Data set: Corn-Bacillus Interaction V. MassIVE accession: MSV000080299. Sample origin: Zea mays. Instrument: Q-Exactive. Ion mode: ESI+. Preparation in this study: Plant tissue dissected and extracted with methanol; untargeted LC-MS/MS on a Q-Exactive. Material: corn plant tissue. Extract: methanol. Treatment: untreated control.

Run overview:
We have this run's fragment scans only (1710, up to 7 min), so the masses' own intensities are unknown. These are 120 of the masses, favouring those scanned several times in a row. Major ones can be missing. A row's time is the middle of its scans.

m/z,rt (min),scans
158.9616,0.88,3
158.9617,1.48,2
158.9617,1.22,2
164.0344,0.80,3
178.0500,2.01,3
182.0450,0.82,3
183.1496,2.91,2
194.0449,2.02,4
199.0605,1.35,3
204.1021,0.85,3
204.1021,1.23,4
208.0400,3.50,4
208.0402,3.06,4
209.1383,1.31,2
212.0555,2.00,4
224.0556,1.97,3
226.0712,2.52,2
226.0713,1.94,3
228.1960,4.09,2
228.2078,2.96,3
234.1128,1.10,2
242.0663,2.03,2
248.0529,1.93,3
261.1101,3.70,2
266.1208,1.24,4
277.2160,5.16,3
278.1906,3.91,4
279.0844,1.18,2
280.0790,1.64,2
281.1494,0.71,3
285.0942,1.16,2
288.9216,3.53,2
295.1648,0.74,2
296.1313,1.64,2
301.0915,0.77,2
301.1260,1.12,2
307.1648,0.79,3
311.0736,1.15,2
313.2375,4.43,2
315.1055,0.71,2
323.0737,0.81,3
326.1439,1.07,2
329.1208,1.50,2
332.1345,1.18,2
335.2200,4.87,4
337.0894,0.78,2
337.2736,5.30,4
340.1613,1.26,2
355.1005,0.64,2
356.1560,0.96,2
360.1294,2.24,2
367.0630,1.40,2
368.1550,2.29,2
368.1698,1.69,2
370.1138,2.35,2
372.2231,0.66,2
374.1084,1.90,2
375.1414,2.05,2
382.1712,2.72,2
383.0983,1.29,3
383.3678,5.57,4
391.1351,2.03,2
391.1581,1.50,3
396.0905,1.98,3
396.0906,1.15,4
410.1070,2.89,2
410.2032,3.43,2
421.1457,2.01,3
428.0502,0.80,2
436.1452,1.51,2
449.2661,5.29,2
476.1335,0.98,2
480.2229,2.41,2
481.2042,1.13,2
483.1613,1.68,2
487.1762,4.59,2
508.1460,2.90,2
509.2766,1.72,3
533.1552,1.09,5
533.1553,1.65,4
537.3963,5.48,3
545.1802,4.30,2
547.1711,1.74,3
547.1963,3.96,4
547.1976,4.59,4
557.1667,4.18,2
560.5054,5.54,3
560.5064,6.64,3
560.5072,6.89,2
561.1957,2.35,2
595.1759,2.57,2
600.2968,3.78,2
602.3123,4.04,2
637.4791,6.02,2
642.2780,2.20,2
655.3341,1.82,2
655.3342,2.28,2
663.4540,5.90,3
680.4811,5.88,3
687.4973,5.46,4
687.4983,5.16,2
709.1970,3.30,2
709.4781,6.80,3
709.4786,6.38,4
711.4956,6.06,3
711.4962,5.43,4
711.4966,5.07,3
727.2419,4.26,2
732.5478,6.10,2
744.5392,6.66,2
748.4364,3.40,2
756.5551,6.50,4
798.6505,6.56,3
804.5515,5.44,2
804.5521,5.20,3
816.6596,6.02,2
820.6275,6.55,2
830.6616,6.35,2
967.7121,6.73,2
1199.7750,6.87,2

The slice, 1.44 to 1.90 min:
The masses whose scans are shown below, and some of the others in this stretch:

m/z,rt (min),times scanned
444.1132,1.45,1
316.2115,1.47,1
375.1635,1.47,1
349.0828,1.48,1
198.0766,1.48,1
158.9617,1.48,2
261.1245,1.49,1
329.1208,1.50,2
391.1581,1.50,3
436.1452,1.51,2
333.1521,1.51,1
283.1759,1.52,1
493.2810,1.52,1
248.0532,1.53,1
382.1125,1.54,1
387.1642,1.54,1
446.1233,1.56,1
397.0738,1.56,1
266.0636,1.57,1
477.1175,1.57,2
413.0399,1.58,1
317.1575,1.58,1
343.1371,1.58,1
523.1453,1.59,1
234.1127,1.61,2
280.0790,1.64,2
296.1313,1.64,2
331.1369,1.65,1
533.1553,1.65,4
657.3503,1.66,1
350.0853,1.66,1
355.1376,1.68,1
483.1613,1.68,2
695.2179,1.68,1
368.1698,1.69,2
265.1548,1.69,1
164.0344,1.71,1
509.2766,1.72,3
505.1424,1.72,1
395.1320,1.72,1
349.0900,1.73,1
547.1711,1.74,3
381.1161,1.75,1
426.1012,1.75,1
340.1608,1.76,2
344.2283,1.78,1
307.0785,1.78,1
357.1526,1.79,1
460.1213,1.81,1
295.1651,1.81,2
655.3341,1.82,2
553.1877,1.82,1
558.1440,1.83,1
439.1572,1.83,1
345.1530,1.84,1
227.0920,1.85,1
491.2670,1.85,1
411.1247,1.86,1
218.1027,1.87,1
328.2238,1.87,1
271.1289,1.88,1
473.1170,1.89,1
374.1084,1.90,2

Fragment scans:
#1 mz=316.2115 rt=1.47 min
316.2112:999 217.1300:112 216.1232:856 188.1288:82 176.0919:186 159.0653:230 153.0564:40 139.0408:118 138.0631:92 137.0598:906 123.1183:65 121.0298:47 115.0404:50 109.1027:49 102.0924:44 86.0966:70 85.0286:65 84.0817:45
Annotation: Best ion formula, uncertain: C16H30NO5+. This scan alone may not settle the call.
Assigned peaks: 316.2112 precursor; 216.1232 C10H18NO4+; 188.1288 C9H18NO3+; 176.0919 C7H14NO4+; 159.0653 C7H11O4+; 137.0598 C8H9O2+; 86.0966 C5H12N+; 85.0286 C4H5O2+; 84.0817 C5H10N+

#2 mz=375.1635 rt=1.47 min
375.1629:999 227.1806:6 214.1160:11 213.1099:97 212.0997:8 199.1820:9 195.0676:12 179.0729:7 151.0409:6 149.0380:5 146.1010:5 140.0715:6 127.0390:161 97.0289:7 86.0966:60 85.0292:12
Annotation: Mass differences fit C6H10O5 to 213.1099. By mass alone: 127.0390 C6H7O3+, 86.0966 C5H12N+, 85.0292 C4H5O2+. Often a marker: 86.0966 (leucine or isoleucine immonium); isomers are possible. No confident formula. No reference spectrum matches.

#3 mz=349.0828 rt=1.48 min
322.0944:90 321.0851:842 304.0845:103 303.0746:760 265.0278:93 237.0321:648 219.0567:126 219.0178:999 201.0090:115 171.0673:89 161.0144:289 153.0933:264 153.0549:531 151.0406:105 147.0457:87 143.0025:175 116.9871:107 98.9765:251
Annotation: Reads as metal adduct ion.

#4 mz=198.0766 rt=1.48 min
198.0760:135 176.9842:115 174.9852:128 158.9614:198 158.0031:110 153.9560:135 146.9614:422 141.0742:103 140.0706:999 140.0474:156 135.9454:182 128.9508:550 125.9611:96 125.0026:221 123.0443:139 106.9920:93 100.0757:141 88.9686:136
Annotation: Best ion formula, uncertain: C9H12NO4+. This scan alone may not settle the call. Much of the strong signal is not assigned to this ion.

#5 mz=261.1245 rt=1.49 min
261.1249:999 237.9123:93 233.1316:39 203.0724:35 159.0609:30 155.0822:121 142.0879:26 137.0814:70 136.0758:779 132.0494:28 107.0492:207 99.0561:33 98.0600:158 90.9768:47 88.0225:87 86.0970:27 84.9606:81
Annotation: Likely cyclo(tyrosyl-prolyl), O=C1NC(Cc2ccc(O)cc2)C(=O)N2CCCC12 or a close isomer (C14H16N2O3, [M+H]+). Likely class: Carboxylic acids and derivatives. This scan alone may not settle the call.
Assigned peaks: 261.1249 precursor; 155.0822 C7H11N2O2+; 136.0758 C8H10NO+; 107.0492 C7H7O+; 99.0561 C4H7N2O+; 98.0600 C5H8NO+

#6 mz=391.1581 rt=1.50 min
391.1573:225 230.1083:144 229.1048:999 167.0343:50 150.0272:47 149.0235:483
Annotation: Best ion formula, uncertain: C15H28NaO10+.
Assigned peaks: 391.1573 precursor; 229.1048 C9H18NaO5+; 167.0343 C8H7O4+; 149.0235 C8H5O3+

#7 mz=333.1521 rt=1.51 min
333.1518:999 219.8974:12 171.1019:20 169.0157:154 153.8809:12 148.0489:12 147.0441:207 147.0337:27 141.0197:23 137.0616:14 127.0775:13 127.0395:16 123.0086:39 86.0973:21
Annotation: By mass alone: 171.1019 C9H15O3+, 127.0395 C6H7O3+, 86.0973 C5H12N+. No confident formula. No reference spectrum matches.

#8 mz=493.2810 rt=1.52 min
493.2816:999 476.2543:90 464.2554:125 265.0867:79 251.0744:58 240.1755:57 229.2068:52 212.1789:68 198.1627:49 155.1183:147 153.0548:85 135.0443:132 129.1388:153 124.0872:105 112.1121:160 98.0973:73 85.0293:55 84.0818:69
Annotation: Mass differences fit NH3 to 476.2543. Tentative formulas, best first: C28H37N4O4+, score 0.53. Under C28H37N4O4+: fragments: 476.2543 C28H34N3O4+, 464.2554 C27H34N3O4+, 265.0867 C17H13O3+, 240.1755 C17H22N+, 155.1183 C8H15N2O+, 153.0548 C8H9O3+, 135.0443 C8H7O2+, 129.1388 C7H17N2+, 124.0872 C6H10N3+, 112.1121 C7H14N+, 98.0973 C6H12N+, 85.0293 C4H5O2+, 84.0818 C5H10N+. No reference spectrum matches.

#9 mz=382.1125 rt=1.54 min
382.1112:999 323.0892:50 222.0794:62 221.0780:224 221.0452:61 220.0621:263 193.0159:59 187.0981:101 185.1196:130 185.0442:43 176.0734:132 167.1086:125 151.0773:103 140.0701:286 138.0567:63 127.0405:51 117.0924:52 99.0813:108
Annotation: Ion C15H21NNaO9+, likely [M+Na]+ of C15H21NO9; structure open. Another ion of the same compound would help confirm this.
Assigned peaks: 382.1112 precursor; 221.0780 C10H14NaO4+; 221.0452 C11H9O5+; 185.1196 C13H15N+•; 185.0442 C8H9O5+; 140.0701 C7H10NO2+; 99.0813 C6H11O+

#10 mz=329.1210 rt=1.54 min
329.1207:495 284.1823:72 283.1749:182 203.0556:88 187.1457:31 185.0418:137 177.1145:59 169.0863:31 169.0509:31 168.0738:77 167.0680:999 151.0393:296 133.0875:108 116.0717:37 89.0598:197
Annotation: Ion C13H22NaO8+, likely [M+Na]+ of C13H22O8; structure open.
Assigned peaks: 329.1207 precursor; 203.0556 C8H11O6+; 185.0418 C6H10NaO5+; 167.0680 C7H12NaO3+; 151.0393 C8H7O3+; 89.0598 C4H9O2+

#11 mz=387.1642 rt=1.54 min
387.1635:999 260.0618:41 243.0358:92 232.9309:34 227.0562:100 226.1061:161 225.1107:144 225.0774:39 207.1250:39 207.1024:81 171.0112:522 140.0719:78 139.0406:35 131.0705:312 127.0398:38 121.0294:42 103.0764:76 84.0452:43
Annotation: Mass differences fit C6H10O5 to 225.1107. By mass alone: 131.0705 C6H11O3+, 127.0398 C6H7O3+, 84.0452 C4H6NO+. No confident formula. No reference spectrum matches.

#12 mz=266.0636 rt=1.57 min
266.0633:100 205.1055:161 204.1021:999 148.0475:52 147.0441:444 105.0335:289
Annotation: Best ion formula, uncertain: C10H13NNaO6+. Another ion of the same compound would help confirm this. Much of the strong signal is not assigned to this ion.

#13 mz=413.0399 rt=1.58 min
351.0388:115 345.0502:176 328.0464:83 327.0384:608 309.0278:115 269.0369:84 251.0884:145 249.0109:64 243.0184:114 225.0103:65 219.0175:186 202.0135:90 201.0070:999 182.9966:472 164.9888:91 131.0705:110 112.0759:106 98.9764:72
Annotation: Mass differences fit C3H2O3 to 327.0384. By mass alone: 131.0705 C6H11O3+, 112.0759 C6H10NO+. No confident formula. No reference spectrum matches.

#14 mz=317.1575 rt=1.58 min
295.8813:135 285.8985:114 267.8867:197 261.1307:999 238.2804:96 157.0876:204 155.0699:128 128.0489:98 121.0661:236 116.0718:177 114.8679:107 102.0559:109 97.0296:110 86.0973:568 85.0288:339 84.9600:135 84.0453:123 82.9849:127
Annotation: By mass alone: 86.0973 C5H12N+, 85.0288 C4H5O2+, 84.0453 C4H6NO+. Often a marker: 86.0973 (leucine or isoleucine immonium); isomers are possible. No confident formula. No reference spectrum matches.

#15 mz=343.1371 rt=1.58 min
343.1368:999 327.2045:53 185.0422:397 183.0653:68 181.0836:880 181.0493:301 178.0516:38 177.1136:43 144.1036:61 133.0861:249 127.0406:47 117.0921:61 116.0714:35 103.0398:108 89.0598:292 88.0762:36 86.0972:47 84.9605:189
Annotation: Mass differences fit C6H10O5 to 181.0836. By mass alone: 133.0861 C6H13O3+, 103.0398 C4H7O3+, 89.0598 C4H9O2+, 86.0972 C5H12N+. Often a marker: 133.0861 (polyethylene glycol unit), 89.0598 (polyethylene glycol unit); isomers are possible. No confident formula. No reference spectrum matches.

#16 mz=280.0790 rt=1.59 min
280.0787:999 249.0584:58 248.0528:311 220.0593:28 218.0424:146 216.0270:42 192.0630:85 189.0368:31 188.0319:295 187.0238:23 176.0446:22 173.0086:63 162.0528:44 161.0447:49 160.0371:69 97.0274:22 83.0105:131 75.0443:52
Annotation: Best ion formula, uncertain: C11H15NNaO6+. This scan alone may not settle the call.
Assigned peaks: 280.0787 precursor; 248.0528 C10H11NNaO5+; 220.0593 C9H11NNaO4+; 218.0424 C9H9NNaO4+; 192.0630 C8H11NNaO3+; 188.0319 C8H7NNaO3+; 187.0238 C7H7O6+; 173.0086 C6H5O6+; 162.0528 C7H9NNaO2+; 161.0447 C6H9O5+; 160.0371 C7H7NNaO2+; 83.0105 C2H4NaO2+; 75.0443 C3H7O2+

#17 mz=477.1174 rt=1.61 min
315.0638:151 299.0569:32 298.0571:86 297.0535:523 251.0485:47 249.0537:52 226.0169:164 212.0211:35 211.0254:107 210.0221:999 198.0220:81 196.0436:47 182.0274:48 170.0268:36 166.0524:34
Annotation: Ion C18H25N2O11S+, likely [M+H]+ of C18H24N2O11S; structure open.
Assigned peaks: 315.0638 C12H15N2O6S+; 297.0535 C12H13N2O5S+; 251.0485 C11H11N2O3S+; 226.0169 C9H8NO4S+; 210.0221 C9H8NO3S+; 198.0220 C8H8NO3S+; 196.0436 C9H10NO2S+; 182.0274 C8H8NO2S+

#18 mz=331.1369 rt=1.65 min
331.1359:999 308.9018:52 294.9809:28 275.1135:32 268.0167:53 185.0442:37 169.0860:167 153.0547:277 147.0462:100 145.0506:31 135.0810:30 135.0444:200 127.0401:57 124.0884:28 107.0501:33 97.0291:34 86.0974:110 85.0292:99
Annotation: By mass alone: 153.0547 C8H9O3+, 135.0810 C9H11O+, 97.0291 C5H5O2+, 85.0292 C4H5O2+. No confident formula. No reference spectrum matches.

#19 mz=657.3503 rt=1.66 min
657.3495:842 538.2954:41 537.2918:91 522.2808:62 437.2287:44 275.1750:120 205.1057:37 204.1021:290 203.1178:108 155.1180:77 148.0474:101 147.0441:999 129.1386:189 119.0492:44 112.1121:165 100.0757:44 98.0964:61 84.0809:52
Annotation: Best ion formula, uncertain: C34H49N4O9+.
Assigned peaks: 657.3495 precursor; 537.2918 C26H41N4O8+; 522.2808 C26H40N3O8+; 437.2287 C22H33N2O7+; 275.1750 C16H23N2O2+; 204.1021 C12H14NO2+; 203.1178 C12H15N2O+; 155.1180 C8H15N2O+; 147.0441 C9H7O2+; 129.1386 C7H17N2+; 119.0492 C8H7O+; 112.1121 C7H14N+; 100.0757 C5H10NO+; 98.0964 C6H12N+; 84.0809 C5H10N+
Chance of each structure for C34H48N4O9 [M+H]+: O=C1CC(c2ccc(O)cc2)NCCCNCCCCN(C(=O)C=Cc2ccc(OC3OC(CO)C(O)C(O)C3O)cc2)CCCN1 (in silico): 11%; O=C1CC(c2ccc(OC3OC(CO)C(O)C(O)C3O)cc2)NCCCNCCCCN(C(=O)C=Cc2ccc(O)cc2)CCCN1 (in silico): 3%; none of these: 86%

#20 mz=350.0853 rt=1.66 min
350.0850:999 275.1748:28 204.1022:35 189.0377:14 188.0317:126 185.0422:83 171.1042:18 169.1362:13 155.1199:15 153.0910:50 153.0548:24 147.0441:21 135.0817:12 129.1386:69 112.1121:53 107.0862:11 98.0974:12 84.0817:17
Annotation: Best ion formula, uncertain: C14H17NNaO8+.
Assigned peaks: 350.0850 precursor; 204.1022 C12H14NO2+; 188.0317 C8H7NNaO3+; 185.0422 C6H10NaO5+; 171.1042 C12H13N+•; 153.0910 C9H13O2+; 153.0548 C8H9O3+; 147.0441 C9H7O2+; 112.1121 C7H14N+; 107.0862 C8H11+; 98.0974 C6H12N+; 84.0817 C5H10N+

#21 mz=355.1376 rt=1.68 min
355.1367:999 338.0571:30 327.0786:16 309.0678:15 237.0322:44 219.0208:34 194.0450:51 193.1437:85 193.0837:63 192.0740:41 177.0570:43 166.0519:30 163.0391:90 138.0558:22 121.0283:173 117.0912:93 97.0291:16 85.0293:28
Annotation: Probably not a sample metabolite as such: calcium adduct ion, CaC15H27N2O3S+.

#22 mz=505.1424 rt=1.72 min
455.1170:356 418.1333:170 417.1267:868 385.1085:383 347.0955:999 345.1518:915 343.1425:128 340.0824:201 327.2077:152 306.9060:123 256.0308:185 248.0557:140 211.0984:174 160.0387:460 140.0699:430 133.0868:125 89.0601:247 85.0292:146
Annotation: By mass alone: 133.0868 C6H13O3+, 89.0601 C4H9O2+, 85.0292 C4H5O2+. Often a marker: 89.0601 (polyethylene glycol unit); isomers are possible. No confident formula. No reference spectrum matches.

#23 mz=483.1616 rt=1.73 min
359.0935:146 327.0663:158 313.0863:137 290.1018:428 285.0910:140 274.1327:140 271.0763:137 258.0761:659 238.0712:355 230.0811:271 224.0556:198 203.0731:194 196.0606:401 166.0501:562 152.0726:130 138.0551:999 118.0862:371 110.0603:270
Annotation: Best ion formula, uncertain: C21H27N2O11+.
Assigned peaks: 327.0663 C9H15N2O11+; 290.1018 C15H16NO5+; 285.0910 C20H13O2+; 274.1327 C15H18N2O3+•; 258.0761 C14H12NO4+; 238.0712 C11H12NO5+; 230.0811 C13H12NO3+; 224.0556 C10H10NO5+; 203.0731 C15H9N+•; 196.0606 C9H10NO4+; 166.0501 C8H8NO3+; 138.0551 C7H8NO2+; 118.0862 C5H12NO2+; 110.0603 C6H8NO+

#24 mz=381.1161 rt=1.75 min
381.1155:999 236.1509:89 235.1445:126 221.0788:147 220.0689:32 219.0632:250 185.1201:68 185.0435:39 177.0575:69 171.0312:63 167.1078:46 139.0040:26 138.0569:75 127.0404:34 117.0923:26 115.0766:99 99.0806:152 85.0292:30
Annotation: Ion C16H22NaO9+, likely [M+Na]+ of C16H22O9; structure open.

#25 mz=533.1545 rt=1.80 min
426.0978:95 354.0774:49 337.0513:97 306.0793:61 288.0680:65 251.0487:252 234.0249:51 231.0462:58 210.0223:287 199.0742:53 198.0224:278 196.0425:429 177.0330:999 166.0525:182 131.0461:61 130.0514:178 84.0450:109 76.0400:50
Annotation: Ion C20H29N4O11S+, likely [M+H]+ of C20H28N4O11S; structure open.
Assigned peaks: 426.0978 C17H20N3O8S+; 337.0513 C10H13N2O11+; 234.0249 C7H8NO8+; 231.0462 C4H11N2O9+; 210.0223 C9H8NO3S+; 198.0224 C8H8NO3S+; 196.0425 C9H10NO2S+; 131.0461 C4H7N2O3+; 84.0450 C4H6NO+; 76.0400 C2H6NO2+

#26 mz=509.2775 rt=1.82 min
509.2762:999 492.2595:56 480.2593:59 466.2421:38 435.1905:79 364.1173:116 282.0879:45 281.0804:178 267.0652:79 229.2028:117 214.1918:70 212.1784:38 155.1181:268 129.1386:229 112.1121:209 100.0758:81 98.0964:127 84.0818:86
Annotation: Ion C28H37N4O5+, likely [M+H]+ of C28H36N4O5; structure open.
Assigned peaks: 509.2762 precursor; 435.1905 C25H27N2O5+; 364.1173 C21H18NO5+; 282.0879 C15H12N3O3+; 281.0804 C17H13O4+; 267.0652 C16H11O4+; 229.2028 C11H25N4O+; 214.1918 C11H24N3O+; 155.1181 C8H15N2O+; 129.1386 C7H17N2+; 112.1121 C7H14N+; 100.0758 C5H10NO+; 98.0964 C6H12N+; 84.0818 C5H10N+

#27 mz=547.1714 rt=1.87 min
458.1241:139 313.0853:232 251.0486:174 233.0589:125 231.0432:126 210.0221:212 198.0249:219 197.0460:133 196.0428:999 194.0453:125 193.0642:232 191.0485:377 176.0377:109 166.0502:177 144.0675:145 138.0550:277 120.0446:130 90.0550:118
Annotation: Best ion formula, uncertain: C21H31N4O11S+.
Assigned peaks: 458.1241 C18H24N3O9S+; 313.0853 C13H17N2O5S+; 210.0221 C9H8NO3S+; 198.0249 C4H8NO8+; 196.0428 C9H10NO2S+; 194.0453 C9H8NO4+; 176.0377 C6H10NO3S+; 166.0502 C8H8NO3+; 144.0675 C9H8N2+•; 138.0550 C7H8NO2+; 120.0446 C7H6NO+; 90.0550 C3H8NO2+

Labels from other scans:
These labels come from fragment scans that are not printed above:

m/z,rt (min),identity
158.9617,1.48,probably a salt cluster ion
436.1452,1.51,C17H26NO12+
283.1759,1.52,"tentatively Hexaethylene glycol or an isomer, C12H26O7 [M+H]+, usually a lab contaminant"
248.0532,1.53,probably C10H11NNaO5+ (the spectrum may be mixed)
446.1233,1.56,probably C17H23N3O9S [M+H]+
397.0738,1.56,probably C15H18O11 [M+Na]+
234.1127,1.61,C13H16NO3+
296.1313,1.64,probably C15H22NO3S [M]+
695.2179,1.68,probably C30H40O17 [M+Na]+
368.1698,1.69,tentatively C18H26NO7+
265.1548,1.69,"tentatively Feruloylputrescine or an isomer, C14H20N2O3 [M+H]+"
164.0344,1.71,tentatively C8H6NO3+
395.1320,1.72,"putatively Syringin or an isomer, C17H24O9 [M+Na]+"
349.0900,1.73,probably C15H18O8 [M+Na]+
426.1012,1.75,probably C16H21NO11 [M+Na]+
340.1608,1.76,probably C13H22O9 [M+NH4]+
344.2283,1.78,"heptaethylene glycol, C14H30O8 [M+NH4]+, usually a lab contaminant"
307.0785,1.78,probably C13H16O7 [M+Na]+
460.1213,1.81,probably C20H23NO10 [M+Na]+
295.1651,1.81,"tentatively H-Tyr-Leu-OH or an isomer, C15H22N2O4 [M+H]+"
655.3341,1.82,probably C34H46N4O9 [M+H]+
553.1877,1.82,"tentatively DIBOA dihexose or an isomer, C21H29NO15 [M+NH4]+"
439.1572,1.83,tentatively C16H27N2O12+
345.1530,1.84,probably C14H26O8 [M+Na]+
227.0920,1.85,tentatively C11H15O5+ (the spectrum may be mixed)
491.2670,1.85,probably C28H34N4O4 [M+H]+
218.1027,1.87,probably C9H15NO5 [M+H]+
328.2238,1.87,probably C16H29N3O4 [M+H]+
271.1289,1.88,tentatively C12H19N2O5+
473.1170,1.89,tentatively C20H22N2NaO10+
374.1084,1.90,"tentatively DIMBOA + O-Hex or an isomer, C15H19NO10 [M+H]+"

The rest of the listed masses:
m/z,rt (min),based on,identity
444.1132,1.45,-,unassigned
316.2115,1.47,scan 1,tentatively C16H30NO5+
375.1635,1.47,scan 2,unassigned
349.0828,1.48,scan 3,probably a metal adduct ion
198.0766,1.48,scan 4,tentatively C9H12NO4+ (the spectrum may be mixed)
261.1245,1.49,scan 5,"likely cyclo(tyrosyl-prolyl) or an isomer, C14H16N2O3 [M+H]+"
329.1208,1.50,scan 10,probably C13H22O8 [M+Na]+
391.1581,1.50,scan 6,tentatively C15H28NaO10+
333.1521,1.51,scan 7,unassigned
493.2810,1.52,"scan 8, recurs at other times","unassigned (perhaps background, or a peak's tail)"
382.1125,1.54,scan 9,probably C15H21NO9 [M+Na]+
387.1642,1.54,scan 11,unassigned
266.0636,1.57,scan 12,tentatively C10H13NNaO6+ (the spectrum may be mixed)
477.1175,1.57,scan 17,probably C18H24N2O11S [M+H]+
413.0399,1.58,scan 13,unassigned
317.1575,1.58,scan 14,unassigned
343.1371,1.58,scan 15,unassigned
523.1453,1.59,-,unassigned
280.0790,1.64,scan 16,tentatively C11H15NNaO6+
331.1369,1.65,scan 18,unassigned
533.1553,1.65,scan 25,probably C20H28N4O11S [M+H]+
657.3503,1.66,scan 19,tentatively C34H49N4O9+
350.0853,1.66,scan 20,tentatively C14H17NNaO8+
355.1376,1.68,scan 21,probably a calcium adduct ion
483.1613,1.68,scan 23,tentatively C21H27N2O11+
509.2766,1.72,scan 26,probably C28H36N4O5 [M+H]+
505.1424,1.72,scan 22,unassigned
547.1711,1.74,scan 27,tentatively C21H31N4O11S+
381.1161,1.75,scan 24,probably C16H22O9 [M+Na]+
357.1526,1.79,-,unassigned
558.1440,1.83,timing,probably [M+Na]+ of the molecule that gives 553.1877 (tentatively DIBOA dihexose or an isomer)
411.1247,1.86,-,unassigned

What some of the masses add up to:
- At 1.82 min, 2 masses probably come from one molecule, tentatively DIBOA dihexose or an isomer (C21H29NO15): 553.1877 [M+NH4]+ and 558.1440 [M+Na]+.